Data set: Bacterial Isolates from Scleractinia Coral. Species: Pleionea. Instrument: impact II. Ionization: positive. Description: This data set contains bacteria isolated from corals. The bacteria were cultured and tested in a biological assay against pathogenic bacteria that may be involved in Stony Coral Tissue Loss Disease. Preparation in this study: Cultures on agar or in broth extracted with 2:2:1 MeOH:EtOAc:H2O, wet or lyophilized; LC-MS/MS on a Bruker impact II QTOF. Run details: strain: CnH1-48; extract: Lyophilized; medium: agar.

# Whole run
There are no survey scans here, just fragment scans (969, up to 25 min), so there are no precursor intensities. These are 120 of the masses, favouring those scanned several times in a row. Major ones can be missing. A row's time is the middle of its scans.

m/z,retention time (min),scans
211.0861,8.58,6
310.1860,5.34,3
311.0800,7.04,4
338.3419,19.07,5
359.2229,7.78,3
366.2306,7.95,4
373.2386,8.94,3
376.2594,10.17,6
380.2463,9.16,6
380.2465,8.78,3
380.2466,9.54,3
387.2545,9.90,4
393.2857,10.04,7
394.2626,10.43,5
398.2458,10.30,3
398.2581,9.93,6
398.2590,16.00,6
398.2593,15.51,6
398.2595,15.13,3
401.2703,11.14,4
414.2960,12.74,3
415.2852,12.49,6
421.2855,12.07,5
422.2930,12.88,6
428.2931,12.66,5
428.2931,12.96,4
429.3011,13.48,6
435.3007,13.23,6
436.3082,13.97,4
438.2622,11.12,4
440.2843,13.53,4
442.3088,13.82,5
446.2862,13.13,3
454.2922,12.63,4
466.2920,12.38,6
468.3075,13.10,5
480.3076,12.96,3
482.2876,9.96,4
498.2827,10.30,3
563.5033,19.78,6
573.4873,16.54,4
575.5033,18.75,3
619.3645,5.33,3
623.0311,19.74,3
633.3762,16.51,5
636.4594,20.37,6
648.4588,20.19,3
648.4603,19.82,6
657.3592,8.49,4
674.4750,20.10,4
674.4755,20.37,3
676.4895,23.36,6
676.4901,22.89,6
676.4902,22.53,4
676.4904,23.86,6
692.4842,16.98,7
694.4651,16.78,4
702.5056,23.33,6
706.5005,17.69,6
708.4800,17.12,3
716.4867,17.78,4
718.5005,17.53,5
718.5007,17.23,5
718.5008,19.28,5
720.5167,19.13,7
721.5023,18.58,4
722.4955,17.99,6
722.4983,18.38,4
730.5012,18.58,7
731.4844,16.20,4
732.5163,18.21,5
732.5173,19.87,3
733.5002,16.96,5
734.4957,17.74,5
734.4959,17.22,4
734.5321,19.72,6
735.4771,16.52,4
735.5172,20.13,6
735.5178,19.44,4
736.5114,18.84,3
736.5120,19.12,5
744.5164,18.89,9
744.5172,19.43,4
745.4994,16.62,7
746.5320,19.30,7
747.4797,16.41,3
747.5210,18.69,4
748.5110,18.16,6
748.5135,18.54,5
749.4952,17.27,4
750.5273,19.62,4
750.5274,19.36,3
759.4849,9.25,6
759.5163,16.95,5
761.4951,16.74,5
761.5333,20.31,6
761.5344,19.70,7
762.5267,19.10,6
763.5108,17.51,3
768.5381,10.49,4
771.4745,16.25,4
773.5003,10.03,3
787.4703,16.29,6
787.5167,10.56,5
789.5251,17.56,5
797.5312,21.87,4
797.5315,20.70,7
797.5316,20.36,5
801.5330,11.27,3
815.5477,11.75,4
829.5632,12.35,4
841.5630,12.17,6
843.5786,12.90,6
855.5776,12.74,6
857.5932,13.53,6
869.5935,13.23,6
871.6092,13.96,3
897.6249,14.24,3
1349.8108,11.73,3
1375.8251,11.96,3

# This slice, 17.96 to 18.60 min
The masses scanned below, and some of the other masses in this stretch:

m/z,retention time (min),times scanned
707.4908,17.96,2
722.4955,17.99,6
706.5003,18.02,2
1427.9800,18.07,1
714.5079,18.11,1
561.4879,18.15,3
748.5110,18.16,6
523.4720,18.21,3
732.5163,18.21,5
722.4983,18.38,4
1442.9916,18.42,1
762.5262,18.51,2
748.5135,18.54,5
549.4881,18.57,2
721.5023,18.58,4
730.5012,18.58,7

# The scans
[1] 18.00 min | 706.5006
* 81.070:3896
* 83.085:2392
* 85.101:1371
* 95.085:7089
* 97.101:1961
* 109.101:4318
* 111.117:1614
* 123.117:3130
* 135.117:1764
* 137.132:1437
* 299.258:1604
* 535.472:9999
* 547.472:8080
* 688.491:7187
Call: Ranked ion formulas (unconfirmed): C37H73NO9P+, score 0.77; C44H68NO6+, score 0.21. The first would be C37H72NO9P as [M+H]+. Under C37H73NO9P+: fragments: 688.491 C37H71NO8P+, 547.472 C35H63O4+, 535.472 C34H63O4+, 299.258 C18H35O3+, 137.132 C10H17+, 135.117 C10H15+, 123.117 C9H15+, 111.117 C8H15+, 109.101 C8H13+, 97.101 C7H13+, 95.085 C7H11+, 85.101 C6H13+, 83.085 C6H11+, 81.070 C6H9+. Precursor loses H2O to 688.491.

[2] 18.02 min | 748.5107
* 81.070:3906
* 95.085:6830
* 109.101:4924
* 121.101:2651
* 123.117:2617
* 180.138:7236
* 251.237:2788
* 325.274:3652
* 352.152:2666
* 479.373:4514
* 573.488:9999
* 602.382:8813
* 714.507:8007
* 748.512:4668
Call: Tentatively the lipid PS 33:1 (C39H74NO10P, [M+H]+). Confidence 0.59.
Assigned peaks:
81.070 C6H9+
95.085 C7H11+
109.101 C8H13+
121.101 C9H13+
123.117 C9H15+
180.138 C11H18NO+
251.237 C17H31O+
325.274 C20H37O3+
479.373 C29H51O5+
573.488 C37H65O4+
602.382 C31H57NO8P+ loss of C8H18O2
748.512 C39H75NO10P+ precursor

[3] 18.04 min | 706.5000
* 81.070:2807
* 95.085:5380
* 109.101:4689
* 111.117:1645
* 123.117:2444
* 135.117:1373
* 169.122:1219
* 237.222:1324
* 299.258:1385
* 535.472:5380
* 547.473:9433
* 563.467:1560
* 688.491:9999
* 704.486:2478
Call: Ranked ion formulas (unconfirmed): C37H73NO9P+, score 0.79; C44H68NO6+, score 0.19. The first would be C37H72NO9P as [M+H]+. Under C37H73NO9P+: fragment formulas: 688.491 C37H71NO8P+, 563.467 C35H63O5+, 547.473 C35H63O4+, 535.472 C34H63O4+, 299.258 C18H35O3+, 237.222 C16H29O+, 169.122 C10H17O2+, 135.117 C10H15+, 123.117 C9H15+, 111.117 C8H15+, 109.101 C8H13+, 95.085 C7H11+, 81.070 C6H9+. Precursor loses H2O to 688.491.

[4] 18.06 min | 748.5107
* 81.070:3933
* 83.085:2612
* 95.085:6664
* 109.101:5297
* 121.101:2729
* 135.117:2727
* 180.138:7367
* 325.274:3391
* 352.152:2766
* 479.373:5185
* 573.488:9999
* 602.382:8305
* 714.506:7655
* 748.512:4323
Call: Tentatively the lipid PS 33:1 (C39H74NO10P, [M+H]+). Confidence 0.59.
Assigned peaks:
81.070 C6H9+
83.085 C6H11+
95.085 C7H11+
109.101 C8H13+
121.101 C9H13+
135.117 C10H15+
180.138 C11H18NO+
325.274 C20H37O3+
352.152 C14H27NO7P+
479.373 C29H51O5+
573.488 C37H65O4+
602.382 C31H57NO8P+ loss of C8H18O2
748.512 C39H75NO10P+ precursor

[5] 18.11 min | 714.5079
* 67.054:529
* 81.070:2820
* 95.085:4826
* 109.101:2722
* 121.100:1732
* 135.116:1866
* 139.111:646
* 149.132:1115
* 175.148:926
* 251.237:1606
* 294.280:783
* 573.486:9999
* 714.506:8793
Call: PE 34:3, C39H72NO8P, [M+H]+; phosphatidylethanolamine by its class-specific fragments.
Assigned peaks:
67.054 C5H7+
81.070 C6H9+
95.085 C7H11+
109.101 C8H13+
135.116 C10H15+
139.111 C9H15O+
149.132 C11H17+
175.148 C13H19+
251.237 C17H31O+
294.280 C19H36NO+
573.486 C37H65O4+ loss of C2H8NO4P
714.506 C39H73NO8P+ precursor

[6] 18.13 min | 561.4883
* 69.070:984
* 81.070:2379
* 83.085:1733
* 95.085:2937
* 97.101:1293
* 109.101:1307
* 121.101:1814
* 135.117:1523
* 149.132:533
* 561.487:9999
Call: Best ion formula, uncertain: C36H65O4+.
Assigned peaks:
69.070 C5H9+
81.070 C6H9+
83.085 C6H11+
95.085 C7H11+
97.101 C7H13+
109.101 C8H13+
121.101 C9H13+
135.117 C10H15+
149.132 C11H17+
561.487 C36H65O4+ precursor

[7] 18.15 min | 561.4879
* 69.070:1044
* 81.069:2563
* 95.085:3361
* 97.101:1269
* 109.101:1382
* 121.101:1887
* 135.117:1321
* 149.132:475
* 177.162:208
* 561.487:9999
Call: Best ion formula, uncertain: C36H65O4+.
Assigned peaks:
69.070 C5H9+
81.069 C6H9+
95.085 C7H11+
97.101 C7H13+
109.101 C8H13+
121.101 C9H13+
135.117 C10H15+
149.132 C11H17+
561.487 C36H65O4+ precursor

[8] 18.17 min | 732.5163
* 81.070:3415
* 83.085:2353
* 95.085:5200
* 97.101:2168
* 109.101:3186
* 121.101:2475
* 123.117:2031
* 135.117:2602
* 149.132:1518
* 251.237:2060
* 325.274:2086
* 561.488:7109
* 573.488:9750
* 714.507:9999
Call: Best ion formula, uncertain: C39H75NO9P+. Confidence 0.62.
Assigned peaks:
81.070 C6H9+
83.085 C6H11+
95.085 C7H11+
97.101 C7H13+
109.101 C8H13+
121.101 C9H13+
123.117 C9H15+
135.117 C10H15+
149.132 C11H17+
251.237 C17H31O+
325.274 C20H37O3+
561.488 C36H65O4+ loss of C3H10NO5P
573.488 C37H65O4+
714.507 C39H73NO8P+ loss of H2O

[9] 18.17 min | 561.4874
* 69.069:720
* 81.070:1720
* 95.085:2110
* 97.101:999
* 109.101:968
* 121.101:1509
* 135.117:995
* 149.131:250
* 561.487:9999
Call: Best ion formula, uncertain: C36H65O4+.
Assigned peaks:
69.069 C5H9+
81.070 C6H9+
95.085 C7H11+
97.101 C7H13+
109.101 C8H13+
121.101 C9H13+
135.117 C10H15+
561.487 C36H65O4+ precursor

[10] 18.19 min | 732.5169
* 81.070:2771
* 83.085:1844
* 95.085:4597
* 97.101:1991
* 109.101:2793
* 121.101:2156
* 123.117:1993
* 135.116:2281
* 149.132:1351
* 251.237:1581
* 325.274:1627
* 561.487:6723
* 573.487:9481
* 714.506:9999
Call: Best ion formula, uncertain: C39H75NO9P+. Confidence 0.62.
Assigned peaks:
81.070 C6H9+
83.085 C6H11+
95.085 C7H11+
97.101 C7H13+
109.101 C8H13+
121.101 C9H13+
123.117 C9H15+
135.116 C10H15+
149.132 C11H17+
251.237 C17H31O+
325.274 C20H37O3+
561.487 C36H65O4+ loss of C3H10NO5P
573.487 C37H65O4+
714.506 C39H73NO8P+ loss of H2O

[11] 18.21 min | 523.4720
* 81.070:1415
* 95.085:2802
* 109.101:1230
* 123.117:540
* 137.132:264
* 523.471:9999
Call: Best ion formula, uncertain: C33H63O4+. Confidence 0.67. Likely class: Glycerolipids.
Assigned peaks:
81.070 C6H9+
95.085 C7H11+
109.101 C8H13+
123.117 C9H15+
137.132 C10H17+
523.471 C33H63O4+ precursor

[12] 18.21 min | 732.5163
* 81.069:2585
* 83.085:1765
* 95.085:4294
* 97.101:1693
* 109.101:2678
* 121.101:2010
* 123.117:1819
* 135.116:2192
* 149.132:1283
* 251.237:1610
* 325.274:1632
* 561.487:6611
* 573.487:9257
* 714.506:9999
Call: Best ion formula, uncertain: C39H75NO9P+. Confidence 0.62.
Assigned peaks:
81.069 C6H9+
83.085 C6H11+
95.085 C7H11+
97.101 C7H13+
109.101 C8H13+
121.101 C9H13+
123.117 C9H15+
135.116 C10H15+
149.132 C11H17+
251.237 C17H31O+
325.274 C20H37O3+
561.487 C36H65O4+ loss of C3H10NO5P
573.487 C37H65O4+
714.506 C39H73NO8P+ loss of H2O

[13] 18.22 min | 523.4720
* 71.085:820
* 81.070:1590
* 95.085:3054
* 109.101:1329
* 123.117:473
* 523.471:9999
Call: The ion is C33H63O4+. Confidence 0.92. Likely class: Glycerolipids.
Assigned peaks:
71.085 C5H11+
81.070 C6H9+
95.085 C7H11+
109.101 C8H13+
123.117 C9H15+
523.471 C33H63O4+ precursor

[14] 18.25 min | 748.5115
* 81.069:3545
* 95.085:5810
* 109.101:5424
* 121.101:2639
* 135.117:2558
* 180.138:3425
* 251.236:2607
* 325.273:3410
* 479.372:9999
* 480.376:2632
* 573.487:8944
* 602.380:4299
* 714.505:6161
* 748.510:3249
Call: Tentatively the lipid PS 33:1 (C39H74NO10P, [M+H]+). Confidence 0.59.
Assigned peaks:
81.069 C6H9+
95.085 C7H11+
109.101 C8H13+
121.101 C9H13+
135.117 C10H15+
180.138 C11H18NO+
251.236 C17H31O+
325.273 C20H37O3+
479.372 C29H51O5+
573.487 C37H65O4+
602.380 C31H57NO8P+ loss of C8H18O2
748.510 C39H75NO10P+ precursor

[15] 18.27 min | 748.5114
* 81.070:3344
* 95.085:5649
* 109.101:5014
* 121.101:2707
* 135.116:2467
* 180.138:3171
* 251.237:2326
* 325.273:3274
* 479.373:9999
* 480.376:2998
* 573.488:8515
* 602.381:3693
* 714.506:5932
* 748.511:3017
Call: Tentatively the lipid PS 33:1 (C39H74NO10P, [M+H]+). Confidence 0.59.
Assigned peaks:
81.070 C6H9+
95.085 C7H11+
109.101 C8H13+
121.101 C9H13+
135.116 C10H15+
180.138 C11H18NO+
251.237 C17H31O+
325.273 C20H37O3+
479.373 C29H51O5+
573.488 C37H65O4+
602.381 C31H57NO8P+ loss of C8H18O2
748.511 C39H75NO10P+ precursor

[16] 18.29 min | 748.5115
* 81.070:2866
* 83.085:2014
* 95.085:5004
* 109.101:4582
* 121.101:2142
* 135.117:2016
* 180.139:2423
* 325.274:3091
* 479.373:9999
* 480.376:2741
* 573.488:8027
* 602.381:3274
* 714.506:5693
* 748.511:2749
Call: Tentatively the lipid PS 33:1 (C39H74NO10P, [M+H]+). Confidence 0.59.
Assigned peaks:
81.070 C6H9+
83.085 C6H11+
95.085 C7H11+
109.101 C8H13+
121.101 C9H13+
135.117 C10H15+
180.139 C11H18NO+
325.274 C20H37O3+
479.373 C29H51O5+
573.488 C37H65O4+
602.381 C31H57NO8P+ loss of C8H18O2
748.511 C39H75NO10P+ precursor

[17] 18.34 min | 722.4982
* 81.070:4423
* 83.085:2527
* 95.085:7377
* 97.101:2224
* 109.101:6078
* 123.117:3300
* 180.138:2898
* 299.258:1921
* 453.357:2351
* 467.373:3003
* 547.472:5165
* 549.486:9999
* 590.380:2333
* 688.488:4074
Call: Best ion formula, uncertain: C37H73NO10P+. Confidence 0.52.
Assigned peaks:
81.070 C6H9+
83.085 C6H11+
95.085 C7H11+
97.101 C7H13+
109.101 C8H13+
123.117 C9H15+
180.138 C11H18NO+
299.258 C18H35O3+
453.357 C27H49O5+
467.373 C28H51O5+
547.472 C35H63O4+
549.486 C35H65O4+ loss of C2H8NO6P
590.380 C30H57NO8P+ loss of C7H16O2

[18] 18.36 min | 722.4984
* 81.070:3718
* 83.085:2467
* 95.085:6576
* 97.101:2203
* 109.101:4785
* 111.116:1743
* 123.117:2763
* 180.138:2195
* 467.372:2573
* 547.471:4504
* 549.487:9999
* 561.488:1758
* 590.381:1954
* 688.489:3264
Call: Best ion formula, uncertain: C37H73NO10P+. Confidence 0.52.
Assigned peaks:
81.070 C6H9+
83.085 C6H11+
95.085 C7H11+
97.101 C7H13+
109.101 C8H13+
111.116 C8H15+
123.117 C9H15+
180.138 C11H18NO+
467.372 C28H51O5+
547.471 C35H63O4+
549.487 C35H65O4+ loss of C2H8NO6P
561.488 C36H65O4+
590.381 C30H57NO8P+ loss of C7H16O2

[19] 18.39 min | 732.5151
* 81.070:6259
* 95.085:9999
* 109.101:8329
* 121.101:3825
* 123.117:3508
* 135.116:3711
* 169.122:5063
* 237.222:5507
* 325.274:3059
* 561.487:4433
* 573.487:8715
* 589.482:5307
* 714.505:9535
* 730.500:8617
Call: Best ion formula, uncertain: C39H75NO9P+. Confidence 0.62.
Assigned peaks:
81.070 C6H9+
95.085 C7H11+
109.101 C8H13+
121.101 C9H13+
123.117 C9H15+
135.116 C10H15+
169.122 C10H17O2+
237.222 C16H29O+
325.274 C20H37O3+
561.487 C36H65O4+ loss of C3H10NO5P
573.487 C37H65O4+
589.482 C37H65O5+
714.505 C39H73NO8P+ loss of H2O

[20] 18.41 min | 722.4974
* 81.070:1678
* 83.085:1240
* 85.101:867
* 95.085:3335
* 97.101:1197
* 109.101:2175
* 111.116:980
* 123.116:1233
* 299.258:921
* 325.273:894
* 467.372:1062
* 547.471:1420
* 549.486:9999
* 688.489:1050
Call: Best ion formula, uncertain: C37H73NO10P+. Confidence 0.52.
Assigned peaks:
81.070 C6H9+
83.085 C6H11+
85.101 C6H13+
95.085 C7H11+
97.101 C7H13+
109.101 C8H13+
111.116 C8H15+
123.116 C9H15+
299.258 C18H35O3+
325.273 C20H37O3+
467.372 C28H51O5+
547.471 C35H63O4+
549.486 C35H65O4+ loss of C2H8NO6P

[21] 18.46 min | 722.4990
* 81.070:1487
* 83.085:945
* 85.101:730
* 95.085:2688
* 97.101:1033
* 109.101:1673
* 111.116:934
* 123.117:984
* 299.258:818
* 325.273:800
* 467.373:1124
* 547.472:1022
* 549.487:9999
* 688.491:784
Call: Best ion formula, uncertain: C37H73NO10P+. Confidence 0.52.
Assigned peaks:
81.070 C6H9+
83.085 C6H11+
85.101 C6H13+
95.085 C7H11+
97.101 C7H13+
109.101 C8H13+
111.116 C8H15+
123.117 C9H15+
299.258 C18H35O3+
325.273 C20H37O3+
467.373 C28H51O5+
547.472 C35H63O4+
549.487 C35H65O4+ loss of C2H8NO6P

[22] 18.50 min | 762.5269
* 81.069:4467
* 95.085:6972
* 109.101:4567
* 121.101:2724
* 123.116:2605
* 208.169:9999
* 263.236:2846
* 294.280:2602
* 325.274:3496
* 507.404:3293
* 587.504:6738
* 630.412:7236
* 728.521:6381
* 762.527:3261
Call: Likely the lipid PS 34:1 (C40H76NO10P, [M+H]+). Confidence 0.71.
Assigned peaks:
81.069 C6H9+
95.085 C7H11+
109.101 C8H13+
121.101 C9H13+
123.116 C9H15+
208.169 C13H22NO+
263.236 C18H31O+
294.280 C19H36NO+
325.274 C20H37O3+
507.404 C31H55O5+
587.504 C38H67O4+
630.412 C33H61NO8P+ loss of C7H16O2
762.527 C40H77NO10P+ precursor

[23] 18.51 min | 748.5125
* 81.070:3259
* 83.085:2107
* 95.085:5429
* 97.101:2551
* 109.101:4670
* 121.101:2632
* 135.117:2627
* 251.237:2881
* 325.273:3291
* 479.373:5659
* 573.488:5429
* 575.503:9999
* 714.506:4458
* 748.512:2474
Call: Likely the lipid PS 33:1 (C39H74NO10P, [M+H]+). Confidence 0.77.
Assigned peaks:
81.070 C6H9+
83.085 C6H11+
95.085 C7H11+
97.101 C7H13+
109.101 C8H13+
121.101 C9H13+
135.117 C10H15+
251.237 C17H31O+
325.273 C20H37O3+
479.373 C29H51O5+
573.488 C37H65O4+
575.503 C37H67O4+ loss of C2H8NO6P
748.512 C39H75NO10P+ precursor

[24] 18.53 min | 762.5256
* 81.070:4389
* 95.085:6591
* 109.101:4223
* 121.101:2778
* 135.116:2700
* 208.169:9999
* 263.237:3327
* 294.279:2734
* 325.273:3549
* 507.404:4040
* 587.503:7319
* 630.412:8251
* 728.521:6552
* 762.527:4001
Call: Likely the lipid PS 34:1 (C40H76NO10P, [M+H]+). Confidence 0.71.
Assigned peaks:
81.070 C6H9+
95.085 C7H11+
109.101 C8H13+
121.101 C9H13+
135.116 C10H15+
208.169 C13H22NO+
263.237 C18H31O+
294.279 C19H36NO+
325.273 C20H37O3+
507.404 C31H55O5+
587.503 C38H67O4+
630.412 C33H61NO8P+ loss of C7H16O2
762.527 C40H77NO10P+ precursor

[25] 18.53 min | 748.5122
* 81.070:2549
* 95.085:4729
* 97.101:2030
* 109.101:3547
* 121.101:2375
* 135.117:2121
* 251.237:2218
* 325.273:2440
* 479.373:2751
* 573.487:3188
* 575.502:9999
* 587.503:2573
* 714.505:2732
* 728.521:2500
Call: Likely the lipid PS 33:1 (C39H74NO10P, [M+H]+). Confidence 0.77.
Assigned peaks:
81.070 C6H9+
95.085 C7H11+
97.101 C7H13+
109.101 C8H13+
121.101 C9H13+
135.117 C10H15+
251.237 C17H31O+
325.273 C20H37O3+
479.373 C29H51O5+
573.487 C37H65O4+
575.502 C37H67O4+ loss of C2H8NO6P
587.503 C38H67O4+

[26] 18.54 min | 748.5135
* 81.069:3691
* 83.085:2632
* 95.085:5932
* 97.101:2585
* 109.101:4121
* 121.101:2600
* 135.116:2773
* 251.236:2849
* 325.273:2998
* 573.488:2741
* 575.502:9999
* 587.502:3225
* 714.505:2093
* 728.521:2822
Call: Likely the lipid PS 33:1 (C39H74NO10P, [M+H]+). Confidence 0.77.
Assigned peaks:
81.069 C6H9+
83.085 C6H11+
95.085 C7H11+
97.101 C7H13+
109.101 C8H13+
121.101 C9H13+
135.116 C10H15+
251.236 C17H31O+
325.273 C20H37O3+
573.488 C37H65O4+
575.502 C37H67O4+ loss of C2H8NO6P
587.502 C38H67O4+

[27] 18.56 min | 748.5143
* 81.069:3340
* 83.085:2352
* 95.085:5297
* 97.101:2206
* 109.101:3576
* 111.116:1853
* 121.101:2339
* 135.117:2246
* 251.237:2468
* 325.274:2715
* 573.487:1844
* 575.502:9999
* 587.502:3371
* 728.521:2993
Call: Best ion formula, uncertain: C39H75NO10P+. Confidence 0.77. Likely class: Glycerophospholipids.
Assigned peaks:
81.069 C6H9+
83.085 C6H11+
95.085 C7H11+
97.101 C7H13+
109.101 C8H13+
111.116 C8H15+
121.101 C9H13+
135.117 C10H15+
251.237 C17H31O+
325.274 C20H37O3+
573.487 C37H65O4+
575.502 C37H67O4+ loss of C2H8NO6P
587.502 C38H67O4+

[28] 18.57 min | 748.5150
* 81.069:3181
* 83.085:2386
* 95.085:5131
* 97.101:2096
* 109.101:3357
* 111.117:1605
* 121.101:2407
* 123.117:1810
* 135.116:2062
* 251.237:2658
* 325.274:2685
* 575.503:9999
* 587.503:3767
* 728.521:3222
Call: Best ion formula, uncertain: C39H75NO10P+. Confidence 0.77. Likely class: Glycerophospholipids.
Assigned peaks:
81.069 C6H9+
83.085 C6H11+
95.085 C7H11+
97.101 C7H13+
109.101 C8H13+
111.117 C8H15+
121.101 C9H13+
123.117 C9H15+
135.116 C10H15+
251.237 C17H31O+
325.274 C20H37O3+
575.503 C37H67O4+ loss of C2H8NO6P
587.503 C38H67O4+

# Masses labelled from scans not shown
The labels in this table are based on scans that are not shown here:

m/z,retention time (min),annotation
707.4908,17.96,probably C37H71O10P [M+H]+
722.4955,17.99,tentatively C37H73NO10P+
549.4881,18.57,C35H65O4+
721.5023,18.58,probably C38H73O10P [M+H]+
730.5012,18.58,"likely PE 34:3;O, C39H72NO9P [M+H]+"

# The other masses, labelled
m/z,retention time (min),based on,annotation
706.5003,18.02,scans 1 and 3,unknown
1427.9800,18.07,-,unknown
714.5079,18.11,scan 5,"PE 34:3, C39H72NO8P [M+H]+"
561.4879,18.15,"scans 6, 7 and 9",tentatively C36H65O4+
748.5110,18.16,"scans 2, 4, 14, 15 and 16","tentatively PS 33:1, C39H74NO10P [M+H]+"
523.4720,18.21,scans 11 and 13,tentatively C33H63O4+
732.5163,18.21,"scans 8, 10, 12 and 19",tentatively C39H75NO9P+
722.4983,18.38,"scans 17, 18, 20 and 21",tentatively C37H73NO10P+
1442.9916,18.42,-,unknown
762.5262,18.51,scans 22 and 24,"likely PS 34:1, C40H76NO10P [M+H]+"
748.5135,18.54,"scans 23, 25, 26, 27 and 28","likely PS 33:1, C39H74NO10P [M+H]+"